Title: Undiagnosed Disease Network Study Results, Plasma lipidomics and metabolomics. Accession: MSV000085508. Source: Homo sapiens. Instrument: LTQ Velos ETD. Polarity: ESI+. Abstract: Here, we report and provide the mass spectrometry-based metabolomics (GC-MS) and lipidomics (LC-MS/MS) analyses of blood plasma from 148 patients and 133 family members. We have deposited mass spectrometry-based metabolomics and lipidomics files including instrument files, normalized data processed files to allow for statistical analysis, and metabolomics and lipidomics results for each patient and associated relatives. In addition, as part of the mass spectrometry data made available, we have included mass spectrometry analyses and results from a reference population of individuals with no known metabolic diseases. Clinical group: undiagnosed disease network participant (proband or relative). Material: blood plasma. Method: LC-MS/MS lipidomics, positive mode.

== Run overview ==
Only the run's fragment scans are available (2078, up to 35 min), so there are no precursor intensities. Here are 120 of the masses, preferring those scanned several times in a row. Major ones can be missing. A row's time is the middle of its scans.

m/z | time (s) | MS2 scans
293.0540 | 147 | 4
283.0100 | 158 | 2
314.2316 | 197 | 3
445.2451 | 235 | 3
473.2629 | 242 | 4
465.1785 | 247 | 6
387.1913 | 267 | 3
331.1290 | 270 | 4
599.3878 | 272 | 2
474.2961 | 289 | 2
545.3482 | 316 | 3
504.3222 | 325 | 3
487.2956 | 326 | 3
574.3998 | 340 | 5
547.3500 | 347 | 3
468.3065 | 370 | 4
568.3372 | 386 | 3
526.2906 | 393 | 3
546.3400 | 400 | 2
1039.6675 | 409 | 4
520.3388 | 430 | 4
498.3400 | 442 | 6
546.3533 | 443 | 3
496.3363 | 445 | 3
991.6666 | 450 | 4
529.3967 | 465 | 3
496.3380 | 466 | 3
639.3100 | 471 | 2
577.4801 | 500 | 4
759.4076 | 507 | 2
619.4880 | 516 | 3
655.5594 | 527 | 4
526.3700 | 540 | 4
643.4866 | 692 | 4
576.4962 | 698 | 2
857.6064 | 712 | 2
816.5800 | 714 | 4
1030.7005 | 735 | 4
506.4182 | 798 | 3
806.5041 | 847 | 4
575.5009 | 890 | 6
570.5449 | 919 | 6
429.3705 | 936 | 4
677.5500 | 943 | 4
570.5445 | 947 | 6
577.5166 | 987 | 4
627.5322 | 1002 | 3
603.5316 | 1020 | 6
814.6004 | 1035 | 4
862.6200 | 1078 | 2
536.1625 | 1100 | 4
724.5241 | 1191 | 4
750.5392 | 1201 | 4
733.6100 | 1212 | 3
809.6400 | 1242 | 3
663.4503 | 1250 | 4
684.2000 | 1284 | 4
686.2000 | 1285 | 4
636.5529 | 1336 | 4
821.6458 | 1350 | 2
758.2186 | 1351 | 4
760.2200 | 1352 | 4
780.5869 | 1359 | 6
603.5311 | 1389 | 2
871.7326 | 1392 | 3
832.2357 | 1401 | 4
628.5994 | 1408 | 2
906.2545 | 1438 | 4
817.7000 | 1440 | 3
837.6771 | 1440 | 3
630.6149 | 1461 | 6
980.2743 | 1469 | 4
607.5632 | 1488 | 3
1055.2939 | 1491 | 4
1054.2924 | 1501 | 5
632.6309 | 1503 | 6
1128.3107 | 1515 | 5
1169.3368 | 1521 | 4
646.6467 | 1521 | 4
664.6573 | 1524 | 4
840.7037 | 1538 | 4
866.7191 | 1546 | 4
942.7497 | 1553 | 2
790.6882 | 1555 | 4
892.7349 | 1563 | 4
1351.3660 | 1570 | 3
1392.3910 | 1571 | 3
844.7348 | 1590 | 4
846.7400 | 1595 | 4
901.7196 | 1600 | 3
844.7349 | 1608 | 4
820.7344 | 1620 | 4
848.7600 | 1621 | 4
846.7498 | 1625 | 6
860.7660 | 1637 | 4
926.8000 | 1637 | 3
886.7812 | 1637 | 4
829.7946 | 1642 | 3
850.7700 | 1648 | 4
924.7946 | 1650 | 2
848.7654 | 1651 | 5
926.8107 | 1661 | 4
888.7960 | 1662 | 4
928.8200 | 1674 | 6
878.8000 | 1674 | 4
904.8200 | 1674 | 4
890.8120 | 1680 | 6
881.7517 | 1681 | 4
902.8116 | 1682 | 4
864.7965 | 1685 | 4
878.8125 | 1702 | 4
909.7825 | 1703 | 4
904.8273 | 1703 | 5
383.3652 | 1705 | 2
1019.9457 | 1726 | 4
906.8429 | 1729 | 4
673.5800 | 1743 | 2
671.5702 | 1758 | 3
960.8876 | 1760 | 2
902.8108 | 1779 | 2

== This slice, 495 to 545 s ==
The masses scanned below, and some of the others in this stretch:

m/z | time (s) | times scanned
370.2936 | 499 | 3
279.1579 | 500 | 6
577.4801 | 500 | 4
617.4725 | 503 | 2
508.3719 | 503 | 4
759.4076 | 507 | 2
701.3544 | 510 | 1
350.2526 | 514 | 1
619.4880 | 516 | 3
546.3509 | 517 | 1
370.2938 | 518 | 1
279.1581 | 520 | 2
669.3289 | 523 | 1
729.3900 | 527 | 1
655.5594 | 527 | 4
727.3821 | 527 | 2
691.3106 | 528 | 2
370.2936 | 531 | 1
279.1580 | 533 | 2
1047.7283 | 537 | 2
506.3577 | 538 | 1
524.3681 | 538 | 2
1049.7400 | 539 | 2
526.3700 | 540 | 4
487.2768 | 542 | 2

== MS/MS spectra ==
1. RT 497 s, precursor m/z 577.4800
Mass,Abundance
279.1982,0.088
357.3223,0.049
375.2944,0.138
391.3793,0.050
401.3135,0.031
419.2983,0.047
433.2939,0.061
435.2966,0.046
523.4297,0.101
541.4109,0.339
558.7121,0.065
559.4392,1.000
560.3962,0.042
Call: Composition C36H65O5+; not identified further. This scan alone may not settle the call. Much of the strong signal is not assigned to this ion.

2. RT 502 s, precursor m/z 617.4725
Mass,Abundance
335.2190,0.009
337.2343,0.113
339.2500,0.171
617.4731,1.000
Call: Ion formula probably C36H66NaO6+.
Peaks:
- 335.2190: C18H32NaO4+
- 337.2343: C18H34NaO4+
- 339.2500: C18H36NaO4+
- 617.4731: precursor

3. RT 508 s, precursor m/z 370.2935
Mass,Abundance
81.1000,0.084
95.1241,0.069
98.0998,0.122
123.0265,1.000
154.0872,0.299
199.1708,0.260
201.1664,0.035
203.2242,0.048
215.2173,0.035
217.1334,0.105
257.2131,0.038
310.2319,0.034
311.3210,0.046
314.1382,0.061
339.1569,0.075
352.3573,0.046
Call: Ion formula probably C21H40NO4+. This scan alone may not settle the call.

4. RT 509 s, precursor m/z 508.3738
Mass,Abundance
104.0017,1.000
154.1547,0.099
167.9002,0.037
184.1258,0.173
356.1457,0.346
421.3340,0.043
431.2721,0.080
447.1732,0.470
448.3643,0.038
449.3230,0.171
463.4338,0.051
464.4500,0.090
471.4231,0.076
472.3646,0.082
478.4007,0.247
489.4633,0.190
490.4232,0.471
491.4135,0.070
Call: Ion formula probably C26H55NO6P+.

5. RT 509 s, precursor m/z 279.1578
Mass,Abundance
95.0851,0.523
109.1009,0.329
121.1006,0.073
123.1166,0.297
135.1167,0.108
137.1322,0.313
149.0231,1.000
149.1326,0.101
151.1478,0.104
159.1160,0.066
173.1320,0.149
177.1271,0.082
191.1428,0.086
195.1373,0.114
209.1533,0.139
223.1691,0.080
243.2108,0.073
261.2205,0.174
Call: Ion C16H23O4+, likely [M+H]+ of C16H22O4; structure open. Likely class: Benzene and substituted derivatives.
Peaks:
- 95.0851: C7H11+
- 109.1009: C8H13+
- 121.1006: C9H13+
- 123.1166: C9H15+
- 135.1167: C10H15+
- 137.1322: C10H17+
- 149.0231: C8H5O3+
- 149.1326: C11H17+
- 151.1478: C11H19+
- 159.1160: C12H15+
- 173.1320: C13H17+
- 177.1271: C12H17O+
- 191.1428: C13H19O+
- 195.1373: C12H19O2+
- 209.1533: C13H21O2+
- 223.1691: C14H23O2+

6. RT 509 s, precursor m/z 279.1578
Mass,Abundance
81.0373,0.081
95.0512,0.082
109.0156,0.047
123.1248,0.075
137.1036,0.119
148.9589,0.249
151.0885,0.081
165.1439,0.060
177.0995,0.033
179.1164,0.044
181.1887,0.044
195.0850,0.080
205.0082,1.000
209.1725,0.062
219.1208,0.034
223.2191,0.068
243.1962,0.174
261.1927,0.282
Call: Composition C16H23O4+; not identified further. This scan alone may not settle the call. Much of the strong signal is not assigned to this ion.

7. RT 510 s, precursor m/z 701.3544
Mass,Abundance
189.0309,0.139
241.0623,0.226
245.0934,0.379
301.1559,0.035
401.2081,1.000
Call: Ion formula probably C35H59O10P2+.
Peaks:
- 189.0309: C7H10O4P+
- 241.0623: C11H14O4P+
- 245.0934: C11H18O4P+
- 401.2081: C20H34O6P+

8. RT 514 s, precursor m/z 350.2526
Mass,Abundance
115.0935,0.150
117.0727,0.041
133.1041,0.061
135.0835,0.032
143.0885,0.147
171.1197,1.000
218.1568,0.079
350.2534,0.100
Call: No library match. Formula candidates: C18H40NOS2+ 0.19.

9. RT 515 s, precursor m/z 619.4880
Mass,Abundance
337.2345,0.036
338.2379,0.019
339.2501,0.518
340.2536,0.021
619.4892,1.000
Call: Ion formula probably C36H68NaO6+.
Peaks:
- 337.2345: C18H34NaO4+
- 339.2501: C18H36NaO4+
- 619.4892: precursor

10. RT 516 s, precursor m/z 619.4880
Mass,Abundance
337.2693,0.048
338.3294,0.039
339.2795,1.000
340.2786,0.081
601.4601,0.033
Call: Ion formula probably C36H68NaO6+. This scan alone may not settle the call. Much of the strong signal is not assigned to this ion.

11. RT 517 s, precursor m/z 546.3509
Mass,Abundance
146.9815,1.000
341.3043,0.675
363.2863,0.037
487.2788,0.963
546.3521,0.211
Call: Likely the lipid LPC 18:0 (C26H54NO7P, [M+Na]+).
Peaks:
- 146.9815: C2H5NaO4P+
- 341.3043: C21H41O3+
- 487.2788: C23H45NaO7P+
- 546.3521: precursor

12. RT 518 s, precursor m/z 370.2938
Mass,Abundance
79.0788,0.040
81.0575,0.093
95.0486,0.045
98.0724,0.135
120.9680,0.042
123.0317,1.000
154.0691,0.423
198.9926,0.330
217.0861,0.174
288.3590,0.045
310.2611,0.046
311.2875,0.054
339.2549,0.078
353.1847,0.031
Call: Ion formula probably C21H40NO4+. This scan alone may not settle the call.
Peaks:
- 95.0486: C6H7O+
- 123.0317: C6H5NO2+•

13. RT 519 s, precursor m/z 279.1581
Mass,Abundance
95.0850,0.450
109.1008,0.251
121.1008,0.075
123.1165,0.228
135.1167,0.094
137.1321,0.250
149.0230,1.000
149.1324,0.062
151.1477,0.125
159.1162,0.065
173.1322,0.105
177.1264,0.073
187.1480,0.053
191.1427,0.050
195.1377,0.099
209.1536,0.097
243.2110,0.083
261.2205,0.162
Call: Ion C16H23O4+, likely [M+H]+ of C16H22O4; structure open. Likely class: Benzene and substituted derivatives.
Peaks:
- 95.0850: C7H11+
- 109.1008: C8H13+
- 121.1008: C9H13+
- 123.1165: C9H15+
- 135.1167: C10H15+
- 137.1321: C10H17+
- 149.0230: C8H5O3+
- 149.1324: C11H17+
- 151.1477: C11H19+
- 159.1162: C12H15+
- 173.1322: C13H17+
- 177.1264: C12H17O+
- 187.1480: C14H19+
- 191.1427: C13H19O+
- 195.1377: C12H19O2+
- 209.1536: C13H21O2+

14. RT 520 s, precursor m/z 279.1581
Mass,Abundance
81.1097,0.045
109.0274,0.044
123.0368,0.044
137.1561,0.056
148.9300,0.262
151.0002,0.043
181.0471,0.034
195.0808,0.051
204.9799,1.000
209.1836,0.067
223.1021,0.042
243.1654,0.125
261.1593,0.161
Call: Composition C16H23O4+; not identified further. This scan alone may not settle the call. Much of the strong signal is not assigned to this ion.

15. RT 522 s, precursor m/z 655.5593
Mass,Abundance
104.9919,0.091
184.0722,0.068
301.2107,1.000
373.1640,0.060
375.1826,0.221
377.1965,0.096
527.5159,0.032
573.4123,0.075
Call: Ion formula probably C38H75N2O6+. This scan alone may not settle the call.
Peaks:
- 301.2107: C15H29N2O4+

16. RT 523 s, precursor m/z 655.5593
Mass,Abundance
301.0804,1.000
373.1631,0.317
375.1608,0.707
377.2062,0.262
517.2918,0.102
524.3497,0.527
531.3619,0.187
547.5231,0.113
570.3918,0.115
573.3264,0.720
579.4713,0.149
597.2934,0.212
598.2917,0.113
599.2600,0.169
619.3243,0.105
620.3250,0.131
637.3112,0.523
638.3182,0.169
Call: Ion formula probably C38H75N2O6+. This scan alone may not settle the call.

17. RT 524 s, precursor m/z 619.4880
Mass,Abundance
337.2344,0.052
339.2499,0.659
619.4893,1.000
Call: Ion formula probably C36H68NaO6+. This scan alone may not settle the call.
Peaks:
- 337.2344: C18H34NaO4+
- 339.2499: C18H36NaO4+
- 619.4893: precursor

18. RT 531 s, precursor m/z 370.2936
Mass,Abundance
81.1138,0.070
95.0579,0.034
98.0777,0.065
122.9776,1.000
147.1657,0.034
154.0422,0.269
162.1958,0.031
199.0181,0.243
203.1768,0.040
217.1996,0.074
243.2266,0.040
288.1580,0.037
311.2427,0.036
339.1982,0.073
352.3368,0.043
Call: Ion formula probably C21H40NO4+. This scan alone may not settle the call.

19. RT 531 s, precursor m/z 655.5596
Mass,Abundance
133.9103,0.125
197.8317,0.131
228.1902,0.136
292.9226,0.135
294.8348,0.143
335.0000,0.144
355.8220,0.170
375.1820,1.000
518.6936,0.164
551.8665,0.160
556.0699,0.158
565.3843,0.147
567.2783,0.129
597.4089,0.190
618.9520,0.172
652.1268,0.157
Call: Ion formula probably C38H75N2O6+. This scan alone may not settle the call.

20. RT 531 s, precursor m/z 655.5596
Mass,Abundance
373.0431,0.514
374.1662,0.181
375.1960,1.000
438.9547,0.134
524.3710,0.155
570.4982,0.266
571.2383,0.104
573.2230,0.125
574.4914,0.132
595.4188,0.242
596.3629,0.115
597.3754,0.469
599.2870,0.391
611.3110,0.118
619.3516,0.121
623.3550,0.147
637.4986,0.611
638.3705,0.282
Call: Ion formula probably C38H75N2O6+. This scan alone may not settle the call.

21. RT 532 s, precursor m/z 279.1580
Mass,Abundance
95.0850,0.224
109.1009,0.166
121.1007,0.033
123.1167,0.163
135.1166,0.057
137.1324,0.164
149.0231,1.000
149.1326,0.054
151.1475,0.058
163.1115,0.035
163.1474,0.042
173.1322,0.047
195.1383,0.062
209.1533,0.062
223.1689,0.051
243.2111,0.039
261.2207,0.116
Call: Ion C16H23O4+, likely [M+H]+ of C16H22O4; structure open.
Peaks:
- 95.0850: C7H11+
- 109.1009: C8H13+
- 123.1167: C9H15+
- 135.1166: C10H15+
- 137.1324: C10H17+
- 149.0231: C8H5O3+
- 149.1326: C11H17+
- 151.1475: C11H19+
- 163.1474: C12H19+
- 173.1322: C13H17+
- 195.1383: C12H19O2+
- 209.1533: C13H21O2+
- 223.1689: C14H23O2+

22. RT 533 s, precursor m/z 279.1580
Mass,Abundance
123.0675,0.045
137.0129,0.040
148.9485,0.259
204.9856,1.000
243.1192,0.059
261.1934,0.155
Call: Composition C16H23O4+; not identified further. This scan alone may not settle the call. Much of the strong signal is not assigned to this ion.

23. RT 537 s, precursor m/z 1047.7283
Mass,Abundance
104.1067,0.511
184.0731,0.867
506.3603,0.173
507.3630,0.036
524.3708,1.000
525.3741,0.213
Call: Composition C52H109N2O14P2+; not identified further. Likely class: Glycerophospholipids.
Peaks:
- 104.1067: C5H14NO+
- 184.0731: C5H15NO4P+

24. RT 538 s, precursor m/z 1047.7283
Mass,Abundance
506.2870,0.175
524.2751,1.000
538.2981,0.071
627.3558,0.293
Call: Ion formula probably C52H109N2O14P2+. This scan alone may not settle the call. Much of the strong signal is not assigned to this ion.

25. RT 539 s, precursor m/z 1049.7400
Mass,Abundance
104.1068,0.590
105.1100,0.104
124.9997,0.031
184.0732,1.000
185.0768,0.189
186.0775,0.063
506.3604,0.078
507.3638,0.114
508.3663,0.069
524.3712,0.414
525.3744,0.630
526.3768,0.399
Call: Ion formula probably C52H109N2O14P2+. The selected precursor is its M+2 isotope peak.

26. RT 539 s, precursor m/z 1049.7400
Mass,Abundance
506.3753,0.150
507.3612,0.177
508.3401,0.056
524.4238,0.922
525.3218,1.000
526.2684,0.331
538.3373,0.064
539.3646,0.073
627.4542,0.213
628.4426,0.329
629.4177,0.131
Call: Ion formula probably C52H109N2O14P2+. The selected precursor is its M+2 isotope peak.

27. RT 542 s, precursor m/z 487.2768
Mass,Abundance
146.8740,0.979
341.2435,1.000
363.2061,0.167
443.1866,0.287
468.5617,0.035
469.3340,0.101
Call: Ion formula probably C23H45NaO7P+. This scan alone may not settle the call.

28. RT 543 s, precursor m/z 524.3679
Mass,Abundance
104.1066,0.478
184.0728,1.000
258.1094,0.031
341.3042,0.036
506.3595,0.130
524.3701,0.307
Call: Level 3: LPC 18:0 | C26H54NO7P | [M+H]+. Branching and the place of the chain on the backbone are not determined.
Peaks:
- 104.1066: C5H14NO+
- 184.0728: C5H15NO4P+
- 506.3595: C26H53NO6P+
- 524.3701: precursor

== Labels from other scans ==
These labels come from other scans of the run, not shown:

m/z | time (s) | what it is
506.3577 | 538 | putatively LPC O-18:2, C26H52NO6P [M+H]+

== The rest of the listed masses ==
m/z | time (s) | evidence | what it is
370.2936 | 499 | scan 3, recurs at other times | tentatively C21H40NO4+ (perhaps background, or a peak's tail)
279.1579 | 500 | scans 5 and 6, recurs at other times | probably C16H22O4 [M+H]+ (perhaps background, or a peak's tail)
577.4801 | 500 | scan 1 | probably C36H65O5+ (the spectrum may be mixed)
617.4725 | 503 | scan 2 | tentatively C36H66NaO6+
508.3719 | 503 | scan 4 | tentatively C26H55NO6P+
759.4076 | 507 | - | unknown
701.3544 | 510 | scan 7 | tentatively C35H59O10P2+
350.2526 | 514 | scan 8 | unknown
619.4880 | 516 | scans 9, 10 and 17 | tentatively C36H68NaO6+
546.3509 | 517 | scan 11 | likely LPC 18:0, C26H54NO7P [M+Na]+
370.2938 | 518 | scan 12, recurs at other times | tentatively C21H40NO4+ (perhaps background, or a peak's tail)
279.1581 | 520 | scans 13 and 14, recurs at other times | probably C16H22O4 [M+H]+ (perhaps background, or a peak's tail)
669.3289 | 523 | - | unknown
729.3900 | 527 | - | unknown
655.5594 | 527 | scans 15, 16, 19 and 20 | tentatively C38H75N2O6+
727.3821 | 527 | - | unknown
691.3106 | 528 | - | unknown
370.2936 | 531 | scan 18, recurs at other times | tentatively C21H40NO4+ (perhaps background, or a peak's tail)
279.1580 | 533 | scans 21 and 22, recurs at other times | probably C16H22O4 [M+H]+ (perhaps background, or a peak's tail)
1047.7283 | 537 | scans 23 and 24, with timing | probably [2M+H]+ of the molecule that gives 524.3681 (LPC 18:0)
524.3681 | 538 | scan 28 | LPC 18:0, C26H54NO7P [M+H]+
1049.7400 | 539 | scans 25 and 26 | perhaps an isotope peak of C52H109N2O14P2+
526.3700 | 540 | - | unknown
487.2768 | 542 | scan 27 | tentatively C23H45NaO7P+

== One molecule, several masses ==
- At 538 s, 2 masses probably come from one molecule, LPC 18:0 (C26H54NO7P): 524.3681 [M+H]+ and 1047.7283 [2M+H]+.